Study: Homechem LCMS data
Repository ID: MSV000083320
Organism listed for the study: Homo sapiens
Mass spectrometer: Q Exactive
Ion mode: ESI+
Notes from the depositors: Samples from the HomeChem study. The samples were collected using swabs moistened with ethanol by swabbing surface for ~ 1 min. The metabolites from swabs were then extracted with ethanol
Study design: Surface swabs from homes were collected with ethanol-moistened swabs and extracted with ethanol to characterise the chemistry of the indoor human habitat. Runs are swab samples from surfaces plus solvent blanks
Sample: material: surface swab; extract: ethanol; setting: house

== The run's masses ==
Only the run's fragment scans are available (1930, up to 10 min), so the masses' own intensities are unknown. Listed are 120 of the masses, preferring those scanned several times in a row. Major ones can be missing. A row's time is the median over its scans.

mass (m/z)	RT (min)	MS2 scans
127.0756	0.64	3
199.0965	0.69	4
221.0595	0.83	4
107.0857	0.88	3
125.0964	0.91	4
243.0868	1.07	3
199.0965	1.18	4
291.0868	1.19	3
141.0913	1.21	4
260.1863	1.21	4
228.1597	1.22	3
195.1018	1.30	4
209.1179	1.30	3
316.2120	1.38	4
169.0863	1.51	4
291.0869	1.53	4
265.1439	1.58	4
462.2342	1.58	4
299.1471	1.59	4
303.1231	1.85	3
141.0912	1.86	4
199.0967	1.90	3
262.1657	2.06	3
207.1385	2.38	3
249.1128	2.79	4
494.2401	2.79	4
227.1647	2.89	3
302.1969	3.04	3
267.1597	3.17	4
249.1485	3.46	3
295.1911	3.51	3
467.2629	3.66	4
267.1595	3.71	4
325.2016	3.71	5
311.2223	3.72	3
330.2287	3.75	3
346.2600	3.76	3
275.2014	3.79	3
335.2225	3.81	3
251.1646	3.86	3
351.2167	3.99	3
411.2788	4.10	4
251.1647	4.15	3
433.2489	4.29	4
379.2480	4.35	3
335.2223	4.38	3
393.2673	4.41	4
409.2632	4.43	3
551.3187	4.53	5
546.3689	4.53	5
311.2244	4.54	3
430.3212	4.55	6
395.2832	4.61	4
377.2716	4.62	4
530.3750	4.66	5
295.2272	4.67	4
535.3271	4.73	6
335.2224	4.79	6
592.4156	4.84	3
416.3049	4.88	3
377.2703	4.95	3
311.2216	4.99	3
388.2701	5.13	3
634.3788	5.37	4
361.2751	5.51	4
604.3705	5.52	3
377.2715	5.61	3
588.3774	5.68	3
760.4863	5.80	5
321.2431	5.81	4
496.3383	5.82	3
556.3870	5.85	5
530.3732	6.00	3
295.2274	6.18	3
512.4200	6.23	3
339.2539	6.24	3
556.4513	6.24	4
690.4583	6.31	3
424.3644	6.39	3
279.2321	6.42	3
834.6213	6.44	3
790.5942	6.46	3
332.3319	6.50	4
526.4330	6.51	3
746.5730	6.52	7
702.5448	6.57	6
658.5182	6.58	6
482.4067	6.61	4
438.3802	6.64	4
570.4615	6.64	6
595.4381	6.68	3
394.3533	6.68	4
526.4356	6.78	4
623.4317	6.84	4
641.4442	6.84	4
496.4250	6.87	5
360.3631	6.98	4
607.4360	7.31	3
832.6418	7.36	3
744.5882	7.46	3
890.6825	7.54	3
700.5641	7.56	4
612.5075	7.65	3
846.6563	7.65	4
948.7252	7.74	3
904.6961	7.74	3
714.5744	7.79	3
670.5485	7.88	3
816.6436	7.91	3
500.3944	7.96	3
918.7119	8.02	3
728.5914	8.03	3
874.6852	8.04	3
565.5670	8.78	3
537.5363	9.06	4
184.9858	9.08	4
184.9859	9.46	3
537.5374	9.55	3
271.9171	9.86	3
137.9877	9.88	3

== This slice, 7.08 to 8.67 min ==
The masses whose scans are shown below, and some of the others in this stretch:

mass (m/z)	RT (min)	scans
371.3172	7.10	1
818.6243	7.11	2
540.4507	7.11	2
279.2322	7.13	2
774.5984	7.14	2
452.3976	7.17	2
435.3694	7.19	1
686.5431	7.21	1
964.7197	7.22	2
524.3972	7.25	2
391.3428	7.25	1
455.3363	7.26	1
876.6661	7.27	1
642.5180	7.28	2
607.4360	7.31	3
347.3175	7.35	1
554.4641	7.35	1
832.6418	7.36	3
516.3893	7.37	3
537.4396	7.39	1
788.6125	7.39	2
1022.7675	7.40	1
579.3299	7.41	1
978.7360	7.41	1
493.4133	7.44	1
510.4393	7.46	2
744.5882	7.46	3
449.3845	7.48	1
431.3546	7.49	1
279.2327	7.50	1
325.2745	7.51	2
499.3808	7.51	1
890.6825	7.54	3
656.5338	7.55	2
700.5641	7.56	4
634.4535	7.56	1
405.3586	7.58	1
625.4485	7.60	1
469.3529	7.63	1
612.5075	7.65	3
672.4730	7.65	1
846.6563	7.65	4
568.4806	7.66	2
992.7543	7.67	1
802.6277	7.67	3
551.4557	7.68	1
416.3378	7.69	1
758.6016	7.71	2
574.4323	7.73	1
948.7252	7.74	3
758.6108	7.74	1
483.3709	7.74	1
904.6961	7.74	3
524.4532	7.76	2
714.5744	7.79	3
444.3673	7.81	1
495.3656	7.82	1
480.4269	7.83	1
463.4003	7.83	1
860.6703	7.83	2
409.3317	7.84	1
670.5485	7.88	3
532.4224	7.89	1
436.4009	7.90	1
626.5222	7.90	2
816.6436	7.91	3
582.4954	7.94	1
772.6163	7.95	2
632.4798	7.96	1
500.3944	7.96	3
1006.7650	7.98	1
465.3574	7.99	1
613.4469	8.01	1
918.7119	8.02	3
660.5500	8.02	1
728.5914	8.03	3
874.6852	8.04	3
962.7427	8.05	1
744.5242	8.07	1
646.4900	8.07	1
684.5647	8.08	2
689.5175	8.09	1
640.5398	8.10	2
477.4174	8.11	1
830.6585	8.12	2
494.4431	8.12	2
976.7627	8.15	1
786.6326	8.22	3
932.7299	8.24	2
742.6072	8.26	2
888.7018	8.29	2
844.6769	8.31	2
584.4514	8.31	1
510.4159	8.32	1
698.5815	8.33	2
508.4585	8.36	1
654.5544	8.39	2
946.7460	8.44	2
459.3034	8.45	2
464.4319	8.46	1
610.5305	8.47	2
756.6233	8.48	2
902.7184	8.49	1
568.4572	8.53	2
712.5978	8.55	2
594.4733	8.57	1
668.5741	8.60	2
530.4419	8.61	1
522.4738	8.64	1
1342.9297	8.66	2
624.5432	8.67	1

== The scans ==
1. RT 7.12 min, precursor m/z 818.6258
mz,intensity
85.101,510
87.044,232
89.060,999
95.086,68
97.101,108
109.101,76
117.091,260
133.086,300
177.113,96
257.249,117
Ion C41H88NO14+, likely [M+NH4]+ of C41H84O14; structure open. Estimated probability 0.80.
Peak formulas, by exact mass:
m/z 257.249 C16H33O2+
m/z 177.113 C8H17O4+
m/z 117.091 C6H13O2+
m/z 109.101 C8H13+
m/z 97.101 C7H13+
m/z 95.086 C7H11+
m/z 89.060 C4H9O2+
m/z 87.044 C4H7O2+
m/z 85.101 C6H13+
Candidates for C41H84O14 [M+NH4]+, with the chance of each:
CCCCCCCCCCCCCCCOCCOCCOCCOCCOCCOCCOCCOCCOCCOCCOCCOCCOCCO 50%
none of these 50%

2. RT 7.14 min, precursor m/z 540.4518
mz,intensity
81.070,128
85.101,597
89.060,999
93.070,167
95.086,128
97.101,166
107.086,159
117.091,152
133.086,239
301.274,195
Tentatively CCCCCCCCCCCCCCOCCOCCOCCOCCOCCOCCOCCO or a related isomer (C28H58O8, [M+NH4]+). Estimated probability 0.51. Class: Organooxygen compounds. A better scan would help confirm this.
Peak formulas, by exact mass:
m/z 117.091 C6H13O2+
m/z 107.086 C8H11+
m/z 97.101 C7H13+
m/z 95.086 C7H11+
m/z 93.070 C7H9+
m/z 85.101 C6H13+
m/z 81.070 C6H9+
Candidates for C28H58O8 [M+NH4]+, with the chance of each:
CCCCCCCCCCCCCCOCCOCCOCCOCCOCCOCCOCCO 13%
CCCCCCCCCCCCOCC(C)OCC(C)OCCOCCOCCOCCOCCO 5%
none of these 82%

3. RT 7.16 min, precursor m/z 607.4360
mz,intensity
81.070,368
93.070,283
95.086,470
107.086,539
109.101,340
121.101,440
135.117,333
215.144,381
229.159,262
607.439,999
Tentative composition C39H59O5+. A better scan would help confirm this. Estimated probability 0.77.
Peak formulas, by exact mass:
m/z 607.439 C39H59O5+ precursor
m/z 229.159 C16H21O+
m/z 215.144 C15H19O+
m/z 135.117 C10H15+
m/z 109.101 C8H13+
m/z 107.086 C8H11+
m/z 95.086 C7H11+
m/z 93.070 C7H9+
m/z 81.070 C6H9+

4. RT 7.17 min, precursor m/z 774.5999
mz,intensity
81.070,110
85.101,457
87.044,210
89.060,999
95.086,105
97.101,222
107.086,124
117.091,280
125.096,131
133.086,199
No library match. No formula scored well. Fragments with one fitting formula: 107.086 C8H11+, 97.101 C7H13+, 95.086 C7H11+, 89.060 C4H9O2+, 87.044 C4H7O2+, 85.101 C6H13+, 81.070 C6H9+.

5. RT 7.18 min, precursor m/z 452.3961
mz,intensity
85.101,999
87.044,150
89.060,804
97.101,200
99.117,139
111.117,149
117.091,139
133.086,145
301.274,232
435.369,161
Tentatively CCCCCCCCCCCCCCOCCOCCOCCOCCOCCO or a related isomer (C24H50O6, [M+NH4]+). Estimated probability 0.52. Class: Organooxygen compounds.
Peak formulas, by exact mass:
m/z 435.369 C24H51O6+ (loss of NH3)
m/z 117.091 C6H13O2+
m/z 111.117 C8H15+
m/z 99.117 C7H15+
m/z 97.101 C7H13+
m/z 87.044 C4H7O2+
m/z 85.101 C6H13+

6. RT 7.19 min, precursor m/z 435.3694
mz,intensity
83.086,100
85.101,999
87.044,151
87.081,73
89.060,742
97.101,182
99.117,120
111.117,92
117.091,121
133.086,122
Comes out with scan 5, and together they fit one molecule, C24H50O6, as [M+NH4]+ there and [M+H]+ here. Tentatively CCCCCCCCCCCCCCOCCOCCOCCOCCOCCO or a related isomer (C24H50O6, [M+H]+). Estimated probability 0.51. Class: Organooxygen compounds.
Peak formulas, by exact mass:
m/z 117.091 C6H13O2+
m/z 111.117 C8H15+
m/z 99.117 C7H15+
m/z 97.101 C7H13+
m/z 87.081 C5H11O+
m/z 87.044 C4H7O2+
m/z 85.101 C6H13+
m/z 83.086 C6H11+

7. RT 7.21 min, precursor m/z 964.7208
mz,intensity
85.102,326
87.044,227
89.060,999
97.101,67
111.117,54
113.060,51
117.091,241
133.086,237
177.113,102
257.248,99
Ion C48H102NO17+, likely [M+NH4]+ of C48H98O17; structure open. Estimated probability 0.91.
Peak formulas, by exact mass:
m/z 257.248 C16H33O2+
m/z 177.113 C8H17O4+
m/z 117.091 C6H13O2+
m/z 113.060 C6H9O2+
m/z 111.117 C8H15+
m/z 97.101 C7H13+
m/z 89.060 C4H9O2+
m/z 87.044 C4H7O2+
m/z 85.102 C6H13+

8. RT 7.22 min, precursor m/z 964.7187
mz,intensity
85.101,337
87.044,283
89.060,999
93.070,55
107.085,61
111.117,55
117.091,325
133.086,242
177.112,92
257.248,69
Tentatively CCCCCCCCCCCCCCCCOCCOCCOCCOCCOCCOCCOCCOCCOCCOCCOCCOCCOCCOCCOCCOCCO or a related isomer (C48H98O17, [M+NH4]+). Estimated probability 0.60. Class: Organooxygen compounds.
Peak formulas, by exact mass:
m/z 257.248 C16H33O2+
m/z 177.112 C8H17O4+
m/z 117.091 C6H13O2+
m/z 111.117 C8H15+
m/z 107.085 C8H11+
m/z 93.070 C7H9+
m/z 89.060 C4H9O2+
m/z 87.044 C4H7O2+
m/z 85.101 C6H13+

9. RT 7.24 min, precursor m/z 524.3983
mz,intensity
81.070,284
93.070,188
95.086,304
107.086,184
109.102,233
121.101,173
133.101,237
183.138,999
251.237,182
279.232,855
Tentative composition C30H54NO6+. A better scan would help confirm this. Estimated probability 0.79.
Peak formulas, by exact mass:
m/z 279.232 C18H31O2+
m/z 251.237 C17H31O+
m/z 183.138 C11H19O2+
m/z 109.102 C8H13+
m/z 107.086 C8H11+
m/z 95.086 C7H11+
m/z 93.070 C7H9+
m/z 81.070 C6H9+

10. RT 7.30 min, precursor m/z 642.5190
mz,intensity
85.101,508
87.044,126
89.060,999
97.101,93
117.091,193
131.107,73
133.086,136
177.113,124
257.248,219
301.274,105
Ion C33H72NO10+, likely [M+NH4]+ of C33H68O10; structure open. Estimated probability 0.98.
Peak formulas, by exact mass:
m/z 301.274 C18H37O3+
m/z 257.248 C16H33O2+
m/z 177.113 C8H17O4+
m/z 131.107 C7H15O2+
m/z 117.091 C6H13O2+
m/z 97.101 C7H13+
m/z 89.060 C4H9O2+
m/z 87.044 C4H7O2+
m/z 85.101 C6H13+
Candidates for C33H68O10 [M+NH4]+, with the chance of each:
CCCCCCCCCCCCOCCOCCOCCOCCOCCOCCOCCOCCOCCOC(C)C 17%
none of these 83%

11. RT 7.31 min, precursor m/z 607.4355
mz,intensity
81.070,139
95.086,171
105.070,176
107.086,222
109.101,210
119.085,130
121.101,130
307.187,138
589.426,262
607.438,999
Ion formula C39H59O5+; adduct and structure open. A better scan would help confirm this. Estimated probability 0.96.
Peak formulas, by exact mass:
m/z 607.438 C39H59O5+ precursor
m/z 589.426 C39H57O4+ (loss of H2O)
m/z 119.085 C9H11+
m/z 109.101 C8H13+
m/z 107.086 C8H11+
m/z 105.070 C8H9+
m/z 95.086 C7H11+
m/z 81.070 C6H9+

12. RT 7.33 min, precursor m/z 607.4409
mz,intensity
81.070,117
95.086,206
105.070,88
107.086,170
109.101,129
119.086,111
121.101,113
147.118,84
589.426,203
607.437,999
Ion formula C39H59O5+; adduct and structure open. A better scan would help confirm this. Estimated probability 0.92.
Peak formulas, by exact mass:
m/z 607.437 C39H59O5+ precursor
m/z 589.426 C39H57O4+ (loss of H2O)
m/z 147.118 C11H15+
m/z 119.086 C9H11+
m/z 109.101 C8H13+
m/z 107.086 C8H11+
m/z 105.070 C8H9+
m/z 95.086 C7H11+
m/z 81.070 C6H9+

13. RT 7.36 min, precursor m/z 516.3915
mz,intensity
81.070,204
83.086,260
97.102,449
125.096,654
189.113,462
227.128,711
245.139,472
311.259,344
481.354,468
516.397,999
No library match. Formula candidates: C28H54NO7+, score 0.70. Assuming C28H54NO7+: assigned ions: 481.354 C28H49O6+, 311.259 C19H35O3+, 245.139 C12H21O5+, 227.128 C12H19O4+, 189.113 C9H17O4+, 97.102 C7H13+, 83.086 C6H11+, 81.070 C6H9+. Neutral losses: H2O + NH3 to 481.354.

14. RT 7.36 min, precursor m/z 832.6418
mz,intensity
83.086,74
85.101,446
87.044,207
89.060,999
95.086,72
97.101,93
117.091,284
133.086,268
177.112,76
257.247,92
Tentatively CCCCCCCCCCCCCCCCOCCOCCOCCOCCOCCOCCOCCOCCOCCOCCOCCOCCOCCO or a related isomer (C42H86O14, [M+NH4]+). Estimated probability 0.52.
Peak formulas, by exact mass:
m/z 257.247 C16H33O2+
m/z 177.112 C8H17O4+
m/z 117.091 C6H13O2+
m/z 97.101 C7H13+
m/z 95.086 C7H11+
m/z 89.060 C4H9O2+
m/z 87.044 C4H7O2+
m/z 85.101 C6H13+
m/z 83.086 C6H11+

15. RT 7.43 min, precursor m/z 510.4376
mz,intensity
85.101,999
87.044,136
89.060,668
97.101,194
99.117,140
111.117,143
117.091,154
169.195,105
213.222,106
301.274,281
Tentatively CCCCCCCCCCCCCCCOCCOCCOCCOCCOCCOCCO or a related isomer (C27H56O7, [M+NH4]+). Estimated probability 0.52. Class: Organooxygen compounds.
Peak formulas, by exact mass:
m/z 213.222 C14H29O+
m/z 169.195 C12H25+
m/z 117.091 C6H13O2+
m/z 111.117 C8H15+
m/z 99.117 C7H15+
m/z 97.101 C7H13+
m/z 87.044 C4H7O2+
m/z 85.101 C6H13+

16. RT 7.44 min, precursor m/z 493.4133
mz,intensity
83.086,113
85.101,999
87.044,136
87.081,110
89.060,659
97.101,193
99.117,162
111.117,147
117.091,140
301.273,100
Comes out with scan 15, and together they fit one molecule, C27H56O7, as [M+NH4]+ there and [M+H]+ here. Tentatively CCCCCCCCCCCCCCCOCCOCCOCCOCCOCCOCCO or a related isomer (C27H56O7, [M+H]+). Estimated probability 0.51.
Peak formulas, by exact mass:
m/z 301.273 C18H37O3+
m/z 117.091 C6H13O2+
m/z 111.117 C8H15+
m/z 99.117 C7H15+
m/z 97.101 C7H13+
m/z 87.081 C5H11O+
m/z 87.044 C4H7O2+
m/z 85.101 C6H13+
m/z 83.086 C6H11+

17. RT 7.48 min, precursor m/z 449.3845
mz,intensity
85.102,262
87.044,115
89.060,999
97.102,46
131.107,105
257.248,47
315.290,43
Ion C25H53O6+, likely [M+H]+ of C25H52O6; structure open. Estimated probability 0.91.
Peak formulas, by exact mass:
m/z 315.290 C19H39O3+
m/z 257.248 C16H33O2+
m/z 131.107 C7H15O2+
m/z 97.102 C7H13+
m/z 87.044 C4H7O2+
m/z 85.102 C6H13+

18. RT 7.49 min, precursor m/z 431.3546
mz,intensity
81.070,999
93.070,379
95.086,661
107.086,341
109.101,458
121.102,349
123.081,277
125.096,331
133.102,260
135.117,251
Ion formula C28H47O3+; adduct and structure open. Estimated probability 0.98.
Peak formulas, by exact mass:
m/z 135.117 C10H15+
m/z 109.101 C8H13+
m/z 107.086 C8H11+
m/z 95.086 C7H11+
m/z 93.070 C7H9+
m/z 81.070 C6H9+

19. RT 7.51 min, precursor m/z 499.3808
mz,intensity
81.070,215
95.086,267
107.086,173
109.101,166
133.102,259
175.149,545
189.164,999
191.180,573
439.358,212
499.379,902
Ion formula C32H51O4+; adduct and structure open. Estimated probability 1.00.
Peak formulas, by exact mass:
m/z 499.379 C32H51O4+ precursor
m/z 439.358 C30H47O2+ (loss of C2H4O2)
m/z 191.180 C14H23+
m/z 189.164 C14H21+
m/z 175.149 C13H19+
m/z 109.101 C8H13+
m/z 107.086 C8H11+
m/z 95.086 C7H11+
m/z 81.070 C6H9+

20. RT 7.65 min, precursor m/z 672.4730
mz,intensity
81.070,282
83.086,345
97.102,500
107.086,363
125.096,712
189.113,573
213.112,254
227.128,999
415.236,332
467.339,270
Tentative composition C36H66NO10+.
Peak formulas, by exact mass:
m/z 467.339 C27H47O6+
m/z 415.236 C21H35O8+
m/z 227.128 C12H19O4+
m/z 213.112 C11H17O4+
m/z 189.113 C9H17O4+
m/z 107.086 C8H11+
m/z 97.102 C7H13+
m/z 83.086 C6H11+
m/z 81.070 C6H9+

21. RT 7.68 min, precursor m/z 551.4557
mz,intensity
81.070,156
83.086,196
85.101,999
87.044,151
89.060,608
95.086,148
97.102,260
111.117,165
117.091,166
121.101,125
Tentative composition C30H63O8+. This ion alone may not settle the call. Estimated probability 0.72.
Peak formulas, by exact mass:
m/z 117.091 C6H13O2+
m/z 111.117 C8H15+
m/z 97.102 C7H13+
m/z 95.086 C7H11+
m/z 87.044 C4H7O2+
m/z 85.101 C6H13+
m/z 83.086 C6H11+
m/z 81.070 C6H9+

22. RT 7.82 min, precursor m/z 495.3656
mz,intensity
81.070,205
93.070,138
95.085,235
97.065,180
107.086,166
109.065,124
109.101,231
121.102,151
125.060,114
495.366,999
Tentative composition C27H52NaO6+.
Peak formulas, by exact mass:
m/z 495.366 C27H52NaO6+ precursor
m/z 125.060 C7H9O2+
m/z 109.101 C8H13+
m/z 109.065 C7H9O+
m/z 107.086 C8H11+
m/z 97.065 C6H9O+
m/z 95.085 C7H11+
m/z 93.070 C7H9+
m/z 81.070 C6H9+

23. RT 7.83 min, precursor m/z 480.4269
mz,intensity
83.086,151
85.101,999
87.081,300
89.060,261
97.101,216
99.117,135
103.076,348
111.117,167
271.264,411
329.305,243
Ion C26H58NO6+, likely [M+NH4]+ of C26H54O6; structure open. Estimated probability 0.89.
Peak formulas, by exact mass:
m/z 111.117 C8H15+
m/z 103.076 C5H11O2+
m/z 99.117 C7H15+
m/z 97.101 C7H13+
m/z 87.081 C5H11O+
m/z 85.101 C6H13+
m/z 83.086 C6H11+
Candidates for C26H54O6 [M+NH4]+, with the chance of each:
CCCCCCCCCCCCOCCOCC(C)OCC(C)OCC(C)OCC(C)O (in silico) 10%
none of these 90%

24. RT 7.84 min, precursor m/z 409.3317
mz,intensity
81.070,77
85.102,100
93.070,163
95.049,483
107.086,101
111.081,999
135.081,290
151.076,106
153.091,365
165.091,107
Ion C25H45O4+, likely [M+H]+ of C25H44O4; structure open. Estimated probability 0.72.
Peak formulas, by exact mass:
m/z 165.091 C10H13O2+
m/z 153.091 C9H13O2+
m/z 151.076 C9H11O2+
m/z 111.081 C7H11O+
m/z 107.086 C8H11+
m/z 95.049 C6H7O+
m/z 93.070 C7H9+
m/z 85.102 C6H13+
m/z 81.070 C6H9+

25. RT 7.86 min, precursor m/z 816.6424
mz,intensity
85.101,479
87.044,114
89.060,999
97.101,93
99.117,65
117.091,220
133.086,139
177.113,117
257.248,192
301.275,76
Tentatively CCCCCCCCCCCCCOCCOCCOCCOCCOCCOCCOCCOCCOCCOCCOCCOCCOCCCCC or a related isomer (C42H86O13, [M+NH4]+). Estimated probability 0.52. Class: Organooxygen compounds.
Peak formulas, by exact mass:
m/z 301.275 C18H37O3+
m/z 257.248 C16H33O2+
m/z 177.113 C8H17O4+
m/z 117.091 C6H13O2+
m/z 99.117 C7H15+
m/z 97.101 C7H13+
m/z 89.060 C4H9O2+
m/z 87.044 C4H7O2+
m/z 85.101 C6H13+

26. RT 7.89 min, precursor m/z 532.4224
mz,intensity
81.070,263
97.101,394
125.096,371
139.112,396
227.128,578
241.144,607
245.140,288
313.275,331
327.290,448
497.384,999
Tentative composition C29H58NO7+.
Peak formulas, by exact mass:
m/z 497.384 C29H53O6+ (loss of H2O + NH3)
m/z 327.290 C20H39O3+
m/z 313.275 C19H37O3+
m/z 245.140 C12H21O5+
m/z 241.144 C13H21O4+
m/z 227.128 C12H19O4+
m/z 139.112 C9H15O+
m/z 97.101 C7H13+
m/z 81.070 C6H9+

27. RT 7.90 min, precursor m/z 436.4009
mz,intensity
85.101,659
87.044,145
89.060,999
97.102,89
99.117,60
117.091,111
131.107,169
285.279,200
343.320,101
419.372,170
Ion C24H54NO5+, likely [M+NH4]+ of C24H50O5; structure open. Estimated probability 0.98.
Peak formulas, by exact mass:
m/z 419.372 C24H51O5+ (loss of NH3)
m/z 343.320 C21H43O3+
m/z 131.107 C7H15O2+
m/z 117.091 C6H13O2+
m/z 99.117 C7H15+
m/z 97.102 C7H13+
m/z 87.044 C4H7O2+
m/z 85.101 C6H13+
Candidates for C24H50O5 [M+NH4]+, with the chance of each:
CCCCCCCCCCCCCCOCC(C)OCC(C)OCCOCCO 32%
none of these 68%

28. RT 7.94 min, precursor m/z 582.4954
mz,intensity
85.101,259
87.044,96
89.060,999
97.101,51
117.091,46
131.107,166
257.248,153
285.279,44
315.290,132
Tentatively CCCCCCCCCCCCCCOCC(C)OCC(C)OCC(C)OCCOCCOCCOCCO or a related isomer (C31H64O8, [M+NH4]+). Estimated probability 0.50. Class: Organooxygen compounds.
Peak formulas, by exact mass:
m/z 315.290 C19H39O3+
m/z 285.279 C18H37O2+
m/z 257.248 C16H33O2+
m/z 131.107 C7H15O2+
m/z 117.091 C6H13O2+
m/z 97.101 C7H13+
m/z 87.044 C4H7O2+
m/z 85.101 C6H13+

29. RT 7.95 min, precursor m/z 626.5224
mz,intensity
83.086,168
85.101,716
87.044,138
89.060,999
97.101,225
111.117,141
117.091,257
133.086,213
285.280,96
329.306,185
Ion C33H72NO9+, likely [M+NH4]+ of C33H68O9; structure open. Estimated probability 0.99.
Peak formulas, by exact mass:
m/z 329.306 C20H41O3+
m/z 285.280 C18H37O2+
m/z 117.091 C6H13O2+
m/z 111.117 C8H15+
m/z 97.101 C7H13+
m/z 87.044 C4H7O2+
m/z 85.101 C6H13+
m/z 83.086 C6H11+

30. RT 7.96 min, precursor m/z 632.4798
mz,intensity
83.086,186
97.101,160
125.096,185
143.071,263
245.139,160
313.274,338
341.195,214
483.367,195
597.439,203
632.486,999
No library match. No formula scored well. Fragments with one fitting formula: 143.071 C7H11O3+, 97.101 C7H13+, 83.086 C6H11+.

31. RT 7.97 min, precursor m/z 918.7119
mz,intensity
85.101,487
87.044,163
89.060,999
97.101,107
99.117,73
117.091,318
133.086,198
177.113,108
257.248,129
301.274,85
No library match. No formula scored well. Fragments with one fitting formula: 99.117 C7H15+, 97.101 C7H13+, 89.060 C4H9O2+, 87.044 C4H7O2+, 85.101 C6H13+.

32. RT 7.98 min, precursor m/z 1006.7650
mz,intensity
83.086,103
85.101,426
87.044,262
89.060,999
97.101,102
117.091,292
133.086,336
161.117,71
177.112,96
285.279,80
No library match. No formula scored well. Fragments with one fitting formula: 117.091 C6H13O2+, 97.101 C7H13+, 89.060 C4H9O2+, 87.044 C4H7O2+, 85.101 C6H13+, 83.086 C6H11+.

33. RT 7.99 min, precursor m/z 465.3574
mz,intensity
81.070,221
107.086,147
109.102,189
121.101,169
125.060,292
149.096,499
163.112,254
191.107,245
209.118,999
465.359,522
Tentative composition C28H49O5+. A better scan would help confirm this. Estimated probability 0.90.
Peak formulas, by exact mass:
m/z 465.359 C28H49O5+ precursor
m/z 209.118 C12H17O3+
m/z 191.107 C12H15O2+
m/z 163.112 C11H15O+
m/z 149.096 C10H13O+
m/z 125.060 C7H9O2+
m/z 109.102 C8H13+
m/z 107.086 C8H11+
m/z 81.070 C6H9+

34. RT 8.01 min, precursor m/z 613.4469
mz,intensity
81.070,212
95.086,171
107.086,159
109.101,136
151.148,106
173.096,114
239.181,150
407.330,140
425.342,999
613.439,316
Tentative composition C38H61O6+. Estimated probability 0.65.
Peak formulas, by exact mass:
m/z 425.342 C29H45O2+
m/z 407.330 C29H43O+
m/z 239.181 C18H23+
m/z 173.096 C12H13O+
m/z 151.148 C11H19+
m/z 109.101 C8H13+
m/z 107.086 C8H11+
m/z 95.086 C7H11+
m/z 81.070 C6H9+

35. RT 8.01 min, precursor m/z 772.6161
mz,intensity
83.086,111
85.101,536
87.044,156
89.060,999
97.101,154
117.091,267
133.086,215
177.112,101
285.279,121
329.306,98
Tentatively CCCCCCCCCCCCCCCCCCOCCOCCOCCOCCOCCOCCOCCOCCOCCOCCOCCO or a related isomer (C40H82O12, [M+NH4]+). Estimated probability 0.52. Class: Organooxygen compounds.
Peak formulas, by exact mass:
m/z 329.306 C20H41O3+
m/z 285.279 C18H37O2+
m/z 177.112 C8H17O4+
m/z 117.091 C6H13O2+
m/z 97.101 C7H13+
m/z 89.060 C4H9O2+
m/z 87.044 C4H7O2+
m/z 85.101 C6H13+
m/z 83.086 C6H11+

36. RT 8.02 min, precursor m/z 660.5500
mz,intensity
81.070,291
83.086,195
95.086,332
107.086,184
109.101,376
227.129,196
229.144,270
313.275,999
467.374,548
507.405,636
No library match. No formula scored well. Fragments with one fitting formula: 109.101 C8H13+, 107.086 C8H11+, 95.086 C7H11+, 83.086 C6H11+, 81.070 C6H9+.

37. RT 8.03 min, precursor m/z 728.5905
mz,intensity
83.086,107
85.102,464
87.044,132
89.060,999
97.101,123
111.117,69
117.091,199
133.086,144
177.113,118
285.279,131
Tentatively CCCCCCCCCCCCOCC(C)OCC(C)OCC(C)OCC(C)OCC(C)OCC(C)OCCOCCOCCOCCO or a related isomer (C38H78O11, [M+NH4]+). Estimated probability 0.51. Class: Organooxygen compounds. A better scan would help confirm this.
Peak formulas, by exact mass:
m/z 285.279 C18H37O2+
m/z 117.091 C6H13O2+
m/z 111.117 C8H15+
m/z 97.101 C7H13+
m/z 87.044 C4H7O2+
m/z 85.102 C6H13+
m/z 83.086 C6H11+

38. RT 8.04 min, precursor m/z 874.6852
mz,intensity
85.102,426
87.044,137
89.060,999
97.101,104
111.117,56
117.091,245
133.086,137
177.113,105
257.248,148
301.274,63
Ion C45H96NO14+, likely [M+NH4]+ of C45H92O14; structure open. Estimated probability 0.73.
Peak formulas, by exact mass:
m/z 301.274 C18H37O3+
m/z 257.248 C16H33O2+
m/z 177.113 C8H17O4+
m/z 117.091 C6H13O2+
m/z 111.117 C8H15+
m/z 97.101 C7H13+
m/z 89.060 C4H9O2+
m/z 87.044 C4H7O2+
m/z 85.102 C6H13+

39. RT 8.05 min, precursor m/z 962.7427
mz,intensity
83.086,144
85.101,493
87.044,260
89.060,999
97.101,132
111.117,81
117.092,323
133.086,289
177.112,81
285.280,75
Tentative composition C49H104NO16+. Estimated probability 0.72.
Peak formulas, by exact mass:
m/z 285.280 C18H37O2+
m/z 177.112 C8H17O4+
m/z 117.092 C6H13O2+
m/z 111.117 C8H15+
m/z 97.101 C7H13+
m/z 89.060 C4H9O2+
m/z 87.044 C4H7O2+
m/z 85.101 C6H13+
m/z 83.086 C6H11+

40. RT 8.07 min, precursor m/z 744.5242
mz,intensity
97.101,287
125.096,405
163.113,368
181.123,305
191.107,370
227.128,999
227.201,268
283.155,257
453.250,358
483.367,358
Tentative composition C40H74NO11+.
Peak formulas, by exact mass:
m/z 483.367 C28H51O6+
m/z 283.155 C15H23O5+
m/z 227.201 C14H27O2+
m/z 227.128 C12H19O4+
m/z 191.107 C12H15O2+
m/z 181.123 C11H17O2+
m/z 163.113 C11H15O+
m/z 97.101 C7H13+

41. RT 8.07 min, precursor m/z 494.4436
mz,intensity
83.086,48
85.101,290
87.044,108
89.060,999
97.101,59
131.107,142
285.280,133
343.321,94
Tentatively CCCCCCCCCCCCCCOCC(C)OCC(C)OCC(C)OCCOCCO or a related isomer (C27H56O6, [M+NH4]+). Estimated probability 0.51.
Peak formulas, by exact mass:
m/z 131.107 C7H15O2+
m/z 97.101 C7H13+
m/z 87.044 C4H7O2+
m/z 85.101 C6H13+
m/z 83.086 C6H11+
Candidates for C27H56O6 [M+NH4]+, with the chance of each:
CCCCCCCCCCCCCCOCC(C)OCC(C)OCC(C)OCCOCCO 25%
CCCCCCCCCCCCCCOCCOCCOCC(C)OCCOCCOCC (in silico) 4%
none of these 71%

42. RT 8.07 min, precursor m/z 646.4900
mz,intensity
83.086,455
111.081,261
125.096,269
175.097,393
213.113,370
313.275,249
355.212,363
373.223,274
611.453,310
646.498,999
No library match. Formula candidates: C35H68NO9+, score 0.66. Assuming C35H68NO9+: assigned product ions: 611.453 C35H63O8+, 373.223 C19H33O7+, 355.212 C19H31O6+, 313.275 C19H37O3+, 213.113 C11H17O4+, 175.097 C8H15O4+, 111.081 C7H11O+, 83.086 C6H11+. Neutral losses: H2O + NH3 to 611.453.

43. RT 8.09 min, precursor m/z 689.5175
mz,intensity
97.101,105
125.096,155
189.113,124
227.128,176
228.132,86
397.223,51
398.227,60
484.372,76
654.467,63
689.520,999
Tentative composition C36H74NaO10+. This ion alone may not settle the call. Estimated probability 0.68.
Peak formulas, by exact mass:
m/z 689.520 C36H74NaO10+ precursor
m/z 227.128 C12H19O4+
m/z 189.113 C9H17O4+
m/z 97.101 C7H13+

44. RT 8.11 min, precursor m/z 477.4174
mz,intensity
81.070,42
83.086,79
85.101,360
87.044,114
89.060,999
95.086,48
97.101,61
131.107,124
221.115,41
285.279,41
Appears at about the same time as scan 41, and together they fit one molecule, C27H56O6, as [M+NH4]+ there and [M+H]+ here. So this ion is probably C27H57O6+.
Peak formulas, by exact mass:
m/z 285.279 C18H37O2+
m/z 131.107 C7H15O2+
m/z 97.101 C7H13+
m/z 95.086 C7H11+
m/z 87.044 C4H7O2+
m/z 85.101 C6H13+
m/z 83.086 C6H11+
m/z 81.070 C6H9+
Candidates for C27H56O6 [M+H]+, with the chance of each:
CCCCCCCCCCCCCCOCC(C)OCC(C)OCC(C)OCCOCCO 16%
CCCCCCCCCCCCOCC(C)OCC(C)OCC(C)OCC(C)OCC(C)O (in silico) 9%
CCCCCCCCCCCCOC(C)COC(C)COC(C)COC(C)COC(C)CO 7%
none of these 68%

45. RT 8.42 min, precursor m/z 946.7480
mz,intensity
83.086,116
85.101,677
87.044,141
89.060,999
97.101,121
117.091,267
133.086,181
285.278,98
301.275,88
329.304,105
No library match. No formula scored well. Fragments with one fitting formula: 97.101 C7H13+, 89.060 C4H9O2+, 87.044 C4H7O2+, 85.101 C6H13+, 83.086 C6H11+.

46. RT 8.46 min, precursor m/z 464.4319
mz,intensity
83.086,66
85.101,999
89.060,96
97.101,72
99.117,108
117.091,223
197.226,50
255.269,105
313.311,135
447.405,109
Ion C26H58NO5+, likely [M+NH4]+ of C26H54O5; structure open. Estimated probability 0.97. Class: Organooxygen compounds.
Peak formulas, by exact mass:
m/z 447.405 C26H55O5+ (loss of NH3)
m/z 255.269 C17H35O+
m/z 197.226 C14H29+
m/z 117.091 C6H13O2+
m/z 99.117 C7H15+
m/z 97.101 C7H13+
m/z 85.101 C6H13+
m/z 83.086 C6H11+
Candidates for C26H54O5 [M+NH4]+, with the chance of each:
CCCCCCCCCCCCCCOCC(C)OCC(C)OCC(C)OCC(C)O (in silico) 19%
none of these 81%

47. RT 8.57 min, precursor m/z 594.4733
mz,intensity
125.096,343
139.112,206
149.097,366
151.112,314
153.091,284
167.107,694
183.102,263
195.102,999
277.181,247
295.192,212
Ion C35H64NO6+, likely [M+NH4]+ of C35H60O6; structure open. Estimated probability 0.94.
Peak formulas, by exact mass:
m/z 295.192 C17H27O4+
m/z 277.181 C17H25O3+
m/z 195.102 C11H15O3+
m/z 183.102 C10H15O3+
m/z 167.107 C10H15O2+
m/z 153.091 C9H13O2+
m/z 151.112 C10H15O+
m/z 149.097 C10H13O+
m/z 139.112 C9H15O+

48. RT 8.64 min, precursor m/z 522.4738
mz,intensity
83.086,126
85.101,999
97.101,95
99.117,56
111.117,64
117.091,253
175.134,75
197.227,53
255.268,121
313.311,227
Ion C29H64NO6+, likely [M+NH4]+ of C29H60O6; structure open. Estimated probability 0.93. Class: Organooxygen compounds.
Peak formulas, by exact mass:
m/z 255.268 C17H35O+
m/z 197.227 C14H29+
m/z 175.134 C9H19O3+
m/z 117.091 C6H13O2+
m/z 111.117 C8H15+
m/z 99.117 C7H15+
m/z 97.101 C7H13+
m/z 85.101 C6H13+
m/z 83.086 C6H11+
Candidates for C29H60O6 [M+NH4]+, with the chance of each:
CCCCCCCCCCCCCCOCC(C)OCC(C)OCC(C)OCC(C)OCC(C)O (in silico) 21%
none of these 79%

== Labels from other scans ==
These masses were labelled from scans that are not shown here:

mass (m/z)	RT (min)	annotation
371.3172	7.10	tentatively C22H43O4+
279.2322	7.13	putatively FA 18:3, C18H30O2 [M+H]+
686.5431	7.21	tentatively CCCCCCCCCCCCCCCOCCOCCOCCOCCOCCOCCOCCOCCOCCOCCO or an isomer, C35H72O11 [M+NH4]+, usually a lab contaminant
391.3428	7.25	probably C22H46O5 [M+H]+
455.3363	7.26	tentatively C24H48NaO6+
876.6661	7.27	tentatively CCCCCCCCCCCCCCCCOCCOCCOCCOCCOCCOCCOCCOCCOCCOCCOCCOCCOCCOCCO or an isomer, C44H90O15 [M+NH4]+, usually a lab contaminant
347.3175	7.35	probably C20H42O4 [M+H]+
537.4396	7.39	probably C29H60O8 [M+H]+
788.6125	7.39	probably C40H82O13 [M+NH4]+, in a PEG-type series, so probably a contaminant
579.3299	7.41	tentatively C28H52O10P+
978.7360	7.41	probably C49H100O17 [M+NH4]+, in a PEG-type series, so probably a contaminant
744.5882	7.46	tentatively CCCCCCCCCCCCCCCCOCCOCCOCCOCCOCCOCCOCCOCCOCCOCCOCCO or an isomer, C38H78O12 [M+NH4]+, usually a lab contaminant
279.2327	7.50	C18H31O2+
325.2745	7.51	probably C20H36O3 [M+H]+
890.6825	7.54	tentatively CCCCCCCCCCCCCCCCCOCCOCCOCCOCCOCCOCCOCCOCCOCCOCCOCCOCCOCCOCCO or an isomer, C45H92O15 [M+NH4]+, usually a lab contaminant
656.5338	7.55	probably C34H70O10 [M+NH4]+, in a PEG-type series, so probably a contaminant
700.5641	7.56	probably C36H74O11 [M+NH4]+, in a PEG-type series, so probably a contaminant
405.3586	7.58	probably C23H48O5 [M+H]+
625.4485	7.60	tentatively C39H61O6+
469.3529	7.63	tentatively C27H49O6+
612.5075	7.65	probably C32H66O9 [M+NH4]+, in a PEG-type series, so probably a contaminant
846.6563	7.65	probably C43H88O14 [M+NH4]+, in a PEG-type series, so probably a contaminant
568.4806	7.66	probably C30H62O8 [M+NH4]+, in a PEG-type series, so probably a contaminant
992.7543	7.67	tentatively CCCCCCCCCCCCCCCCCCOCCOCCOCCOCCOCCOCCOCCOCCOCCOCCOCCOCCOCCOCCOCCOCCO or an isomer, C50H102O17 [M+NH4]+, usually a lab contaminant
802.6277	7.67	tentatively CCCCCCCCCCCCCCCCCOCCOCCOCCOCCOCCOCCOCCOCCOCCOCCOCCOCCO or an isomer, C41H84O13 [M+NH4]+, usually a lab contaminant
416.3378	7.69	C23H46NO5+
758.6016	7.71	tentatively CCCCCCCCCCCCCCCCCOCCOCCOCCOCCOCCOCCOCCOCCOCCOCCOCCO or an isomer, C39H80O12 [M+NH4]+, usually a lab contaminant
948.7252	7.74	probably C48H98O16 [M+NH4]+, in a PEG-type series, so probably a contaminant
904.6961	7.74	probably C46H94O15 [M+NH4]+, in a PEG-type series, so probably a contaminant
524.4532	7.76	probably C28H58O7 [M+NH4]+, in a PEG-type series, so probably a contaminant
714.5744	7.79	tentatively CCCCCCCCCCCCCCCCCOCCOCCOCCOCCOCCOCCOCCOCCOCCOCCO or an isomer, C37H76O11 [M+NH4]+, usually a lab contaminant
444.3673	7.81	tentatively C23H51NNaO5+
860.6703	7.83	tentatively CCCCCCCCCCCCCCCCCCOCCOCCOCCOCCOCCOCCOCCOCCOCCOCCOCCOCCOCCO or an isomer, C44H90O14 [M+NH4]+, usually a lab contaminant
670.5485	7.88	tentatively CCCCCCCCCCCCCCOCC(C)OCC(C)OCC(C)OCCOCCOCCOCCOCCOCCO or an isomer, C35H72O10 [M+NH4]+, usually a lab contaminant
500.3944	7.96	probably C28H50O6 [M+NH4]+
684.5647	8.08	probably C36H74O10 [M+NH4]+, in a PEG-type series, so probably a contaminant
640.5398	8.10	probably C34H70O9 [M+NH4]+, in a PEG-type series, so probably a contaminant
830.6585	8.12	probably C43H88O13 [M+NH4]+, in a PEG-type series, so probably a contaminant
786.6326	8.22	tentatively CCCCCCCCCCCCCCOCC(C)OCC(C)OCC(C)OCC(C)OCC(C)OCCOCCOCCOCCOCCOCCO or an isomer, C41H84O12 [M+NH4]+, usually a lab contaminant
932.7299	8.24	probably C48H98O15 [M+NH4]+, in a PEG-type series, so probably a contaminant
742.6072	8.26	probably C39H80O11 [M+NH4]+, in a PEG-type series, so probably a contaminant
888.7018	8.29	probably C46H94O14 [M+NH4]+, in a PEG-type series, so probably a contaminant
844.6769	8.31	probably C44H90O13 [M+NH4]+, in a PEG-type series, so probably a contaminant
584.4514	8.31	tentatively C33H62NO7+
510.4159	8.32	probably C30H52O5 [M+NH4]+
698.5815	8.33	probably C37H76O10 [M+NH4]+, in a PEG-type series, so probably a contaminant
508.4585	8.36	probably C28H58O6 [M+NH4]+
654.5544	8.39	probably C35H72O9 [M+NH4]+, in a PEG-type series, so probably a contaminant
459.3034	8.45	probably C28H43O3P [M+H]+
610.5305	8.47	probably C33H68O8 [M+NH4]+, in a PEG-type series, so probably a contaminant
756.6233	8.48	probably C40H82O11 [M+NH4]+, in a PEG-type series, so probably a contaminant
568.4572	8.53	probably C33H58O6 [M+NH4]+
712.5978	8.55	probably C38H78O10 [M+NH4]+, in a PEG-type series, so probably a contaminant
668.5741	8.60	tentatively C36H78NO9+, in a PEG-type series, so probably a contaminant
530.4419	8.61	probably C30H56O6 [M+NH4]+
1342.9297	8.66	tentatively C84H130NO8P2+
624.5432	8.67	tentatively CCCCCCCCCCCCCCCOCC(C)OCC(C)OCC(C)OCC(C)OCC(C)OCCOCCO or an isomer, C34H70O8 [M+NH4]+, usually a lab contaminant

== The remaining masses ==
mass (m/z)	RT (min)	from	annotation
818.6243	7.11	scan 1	probably C41H84O14 [M+NH4]+, in a PEG-type series, so probably a contaminant
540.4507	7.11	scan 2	tentatively CCCCCCCCCCCCCCOCCOCCOCCOCCOCCOCCOCCO or an isomer, C28H58O8 [M+NH4]+, usually a lab contaminant
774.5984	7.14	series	likely a PEG-type polymer or detergent, one of a series with steps of C2H4O
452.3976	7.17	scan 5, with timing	probably [M+NH4]+ of the molecule that gives 435.3694 (tentatively CCCCCCCCCCCCCCOCCOCCOCCOCCOCCO or an isomer), usually a lab contaminant
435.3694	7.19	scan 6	tentatively CCCCCCCCCCCCCCOCCOCCOCCOCCOCCO or an isomer, C24H50O6 [M+H]+, usually a lab contaminant
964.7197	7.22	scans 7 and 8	tentatively CCCCCCCCCCCCCCCCOCCOCCOCCOCCOCCOCCOCCOCCOCCOCCOCCOCCOCCOCCOCCOCCO or an isomer, C48H98O17 [M+NH4]+, usually a lab contaminant
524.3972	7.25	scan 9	tentatively C30H54NO6+
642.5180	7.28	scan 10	probably C33H68O10 [M+NH4]+, in a PEG-type series, so probably a contaminant
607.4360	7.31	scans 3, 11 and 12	tentatively C39H59O5+
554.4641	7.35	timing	probably [M+NH4]+ of the molecule that gives 537.4396 (C29H60O8)
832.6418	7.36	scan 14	tentatively CCCCCCCCCCCCCCCCOCCOCCOCCOCCOCCOCCOCCOCCOCCOCCOCCOCCOCCO or an isomer, C42H86O14 [M+NH4]+, usually a lab contaminant
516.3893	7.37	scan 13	not assigned
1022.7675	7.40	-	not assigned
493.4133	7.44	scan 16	tentatively CCCCCCCCCCCCCCCOCCOCCOCCOCCOCCOCCO or an isomer, C27H56O7 [M+H]+, usually a lab contaminant
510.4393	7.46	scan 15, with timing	probably [M+NH4]+ of the molecule that gives 493.4133 (tentatively CCCCCCCCCCCCCCCOCCOCCOCCOCCOCCOCCO or an isomer), usually a lab contaminant
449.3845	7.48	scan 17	probably C25H52O6 [M+H]+
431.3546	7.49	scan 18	C28H47O3+
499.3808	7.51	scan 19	C32H51O4+
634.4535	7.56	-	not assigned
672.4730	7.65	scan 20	tentatively C36H66NO10+
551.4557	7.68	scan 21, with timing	probably [M+H]+ of the molecule that gives 568.4806 (C30H62O8), in a PEG-type series, so probably a contaminant
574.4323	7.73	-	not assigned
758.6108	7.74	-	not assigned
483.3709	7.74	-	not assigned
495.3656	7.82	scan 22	tentatively C27H52NaO6+
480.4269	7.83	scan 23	probably C26H54O6 [M+NH4]+, in a PEG-type series, so probably a contaminant
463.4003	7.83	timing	probably [M+H]+ of the molecule that gives 480.4269 (C26H54O6), in a PEG-type series, so probably a contaminant
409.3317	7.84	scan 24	probably C25H44O4 [M+H]+
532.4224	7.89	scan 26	tentatively C29H58NO7+
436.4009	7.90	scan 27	probably C24H50O5 [M+NH4]+, in a PEG-type series, so probably a contaminant
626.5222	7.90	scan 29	probably C33H68O9 [M+NH4]+, in a PEG-type series, so probably a contaminant
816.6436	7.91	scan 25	tentatively CCCCCCCCCCCCCOCCOCCOCCOCCOCCOCCOCCOCCOCCOCCOCCOCCOCCCCC or an isomer, C42H86O13 [M+NH4]+, usually a lab contaminant
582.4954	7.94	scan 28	tentatively CCCCCCCCCCCCCCOCC(C)OCC(C)OCC(C)OCCOCCOCCOCCO or an isomer, C31H64O8 [M+NH4]+, usually a lab contaminant
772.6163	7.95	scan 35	tentatively CCCCCCCCCCCCCCCCCCOCCOCCOCCOCCOCCOCCOCCOCCOCCOCCOCCO or an isomer, C40H82O12 [M+NH4]+, usually a lab contaminant
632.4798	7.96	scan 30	not assigned
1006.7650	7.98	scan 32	not assigned
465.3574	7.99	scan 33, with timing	probably [M+H-H2O]+ of the molecule that gives 500.3944 (C28H50O6)
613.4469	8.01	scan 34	tentatively C38H61O6+
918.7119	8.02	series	likely a PEG-type polymer or detergent, one of a series with steps of C2H4O
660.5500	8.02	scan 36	not assigned
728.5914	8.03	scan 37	tentatively CCCCCCCCCCCCOCC(C)OCC(C)OCC(C)OCC(C)OCC(C)OCC(C)OCCOCCOCCOCCO or an isomer, C38H78O11 [M+NH4]+, usually a lab contaminant
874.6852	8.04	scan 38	probably C45H92O14 [M+NH4]+, in a PEG-type series, so probably a contaminant
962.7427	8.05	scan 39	tentatively C49H104NO16+
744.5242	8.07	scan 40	tentatively C40H74NO11+
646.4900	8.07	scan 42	not assigned
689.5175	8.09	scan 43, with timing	probably [M+Na]+ of the molecule that gives 684.5647 (C36H74O10), in a PEG-type series, so probably a contaminant
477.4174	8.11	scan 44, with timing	probably [M+H]+ of the molecule that gives 494.4431 (tentatively CCCCCCCCCCCCCCOCC(C)OCC(C)OCC(C)OCCOCCO or an isomer), usually a lab contaminant
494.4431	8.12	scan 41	tentatively CCCCCCCCCCCCCCOCC(C)OCC(C)OCC(C)OCCOCCO or an isomer, C27H56O6 [M+NH4]+, usually a lab contaminant
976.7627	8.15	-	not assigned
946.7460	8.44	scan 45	not assigned
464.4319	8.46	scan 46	probably C26H54O5 [M+NH4]+
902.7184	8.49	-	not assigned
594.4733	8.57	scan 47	probably C35H60O6 [M+NH4]+
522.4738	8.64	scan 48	probably C29H60O6 [M+NH4]+

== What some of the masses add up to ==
- At 7.19 min, 2 masses probably come from one molecule, tentatively CCCCCCCCCCCCCCOCCOCCOCCOCCOCCO or an isomer (C24H50O6), usually a lab contaminant: 435.3694 [M+H]+ and 452.3976 [M+NH4]+.
- At 7.39 min, 2 masses probably come from one molecule, C29H60O8: 537.4396 [M+H]+ and 554.4641 [M+NH4]+.
- At 7.44 min, 2 masses probably come from one molecule, tentatively CCCCCCCCCCCCCCCOCCOCCOCCOCCOCCOCCO or an isomer (C27H56O7), usually a lab contaminant: 493.4133 [M+H]+ and 510.4393 [M+NH4]+.
- At 7.66 min, 2 masses probably come from one molecule, C30H62O8, in a PEG-type series, so probably a contaminant: 568.4806 [M+NH4]+ and 551.4557 [M+H]+.
- At 7.83 min, 2 masses probably come from one molecule, C26H54O6, in a PEG-type series, so probably a contaminant: 480.4269 [M+NH4]+ and 463.4003 [M+H]+.
- At 7.96 min, 2 masses probably come from one molecule, C28H50O6: 500.3944 [M+NH4]+ and 465.3574 [M+H-H2O]+.
- At 8.08 min, 2 masses probably come from one molecule, C36H74O10, in a PEG-type series, so probably a contaminant: 684.5647 [M+NH4]+ and 689.5175 [M+Na]+.
- At 8.12 min, 2 masses probably come from one molecule, tentatively CCCCCCCCCCCCCCOCC(C)OCC(C)OCC(C)OCCOCCO or an isomer (C27H56O6), usually a lab contaminant: 494.4431 [M+NH4]+ and 477.4174 [M+H]+.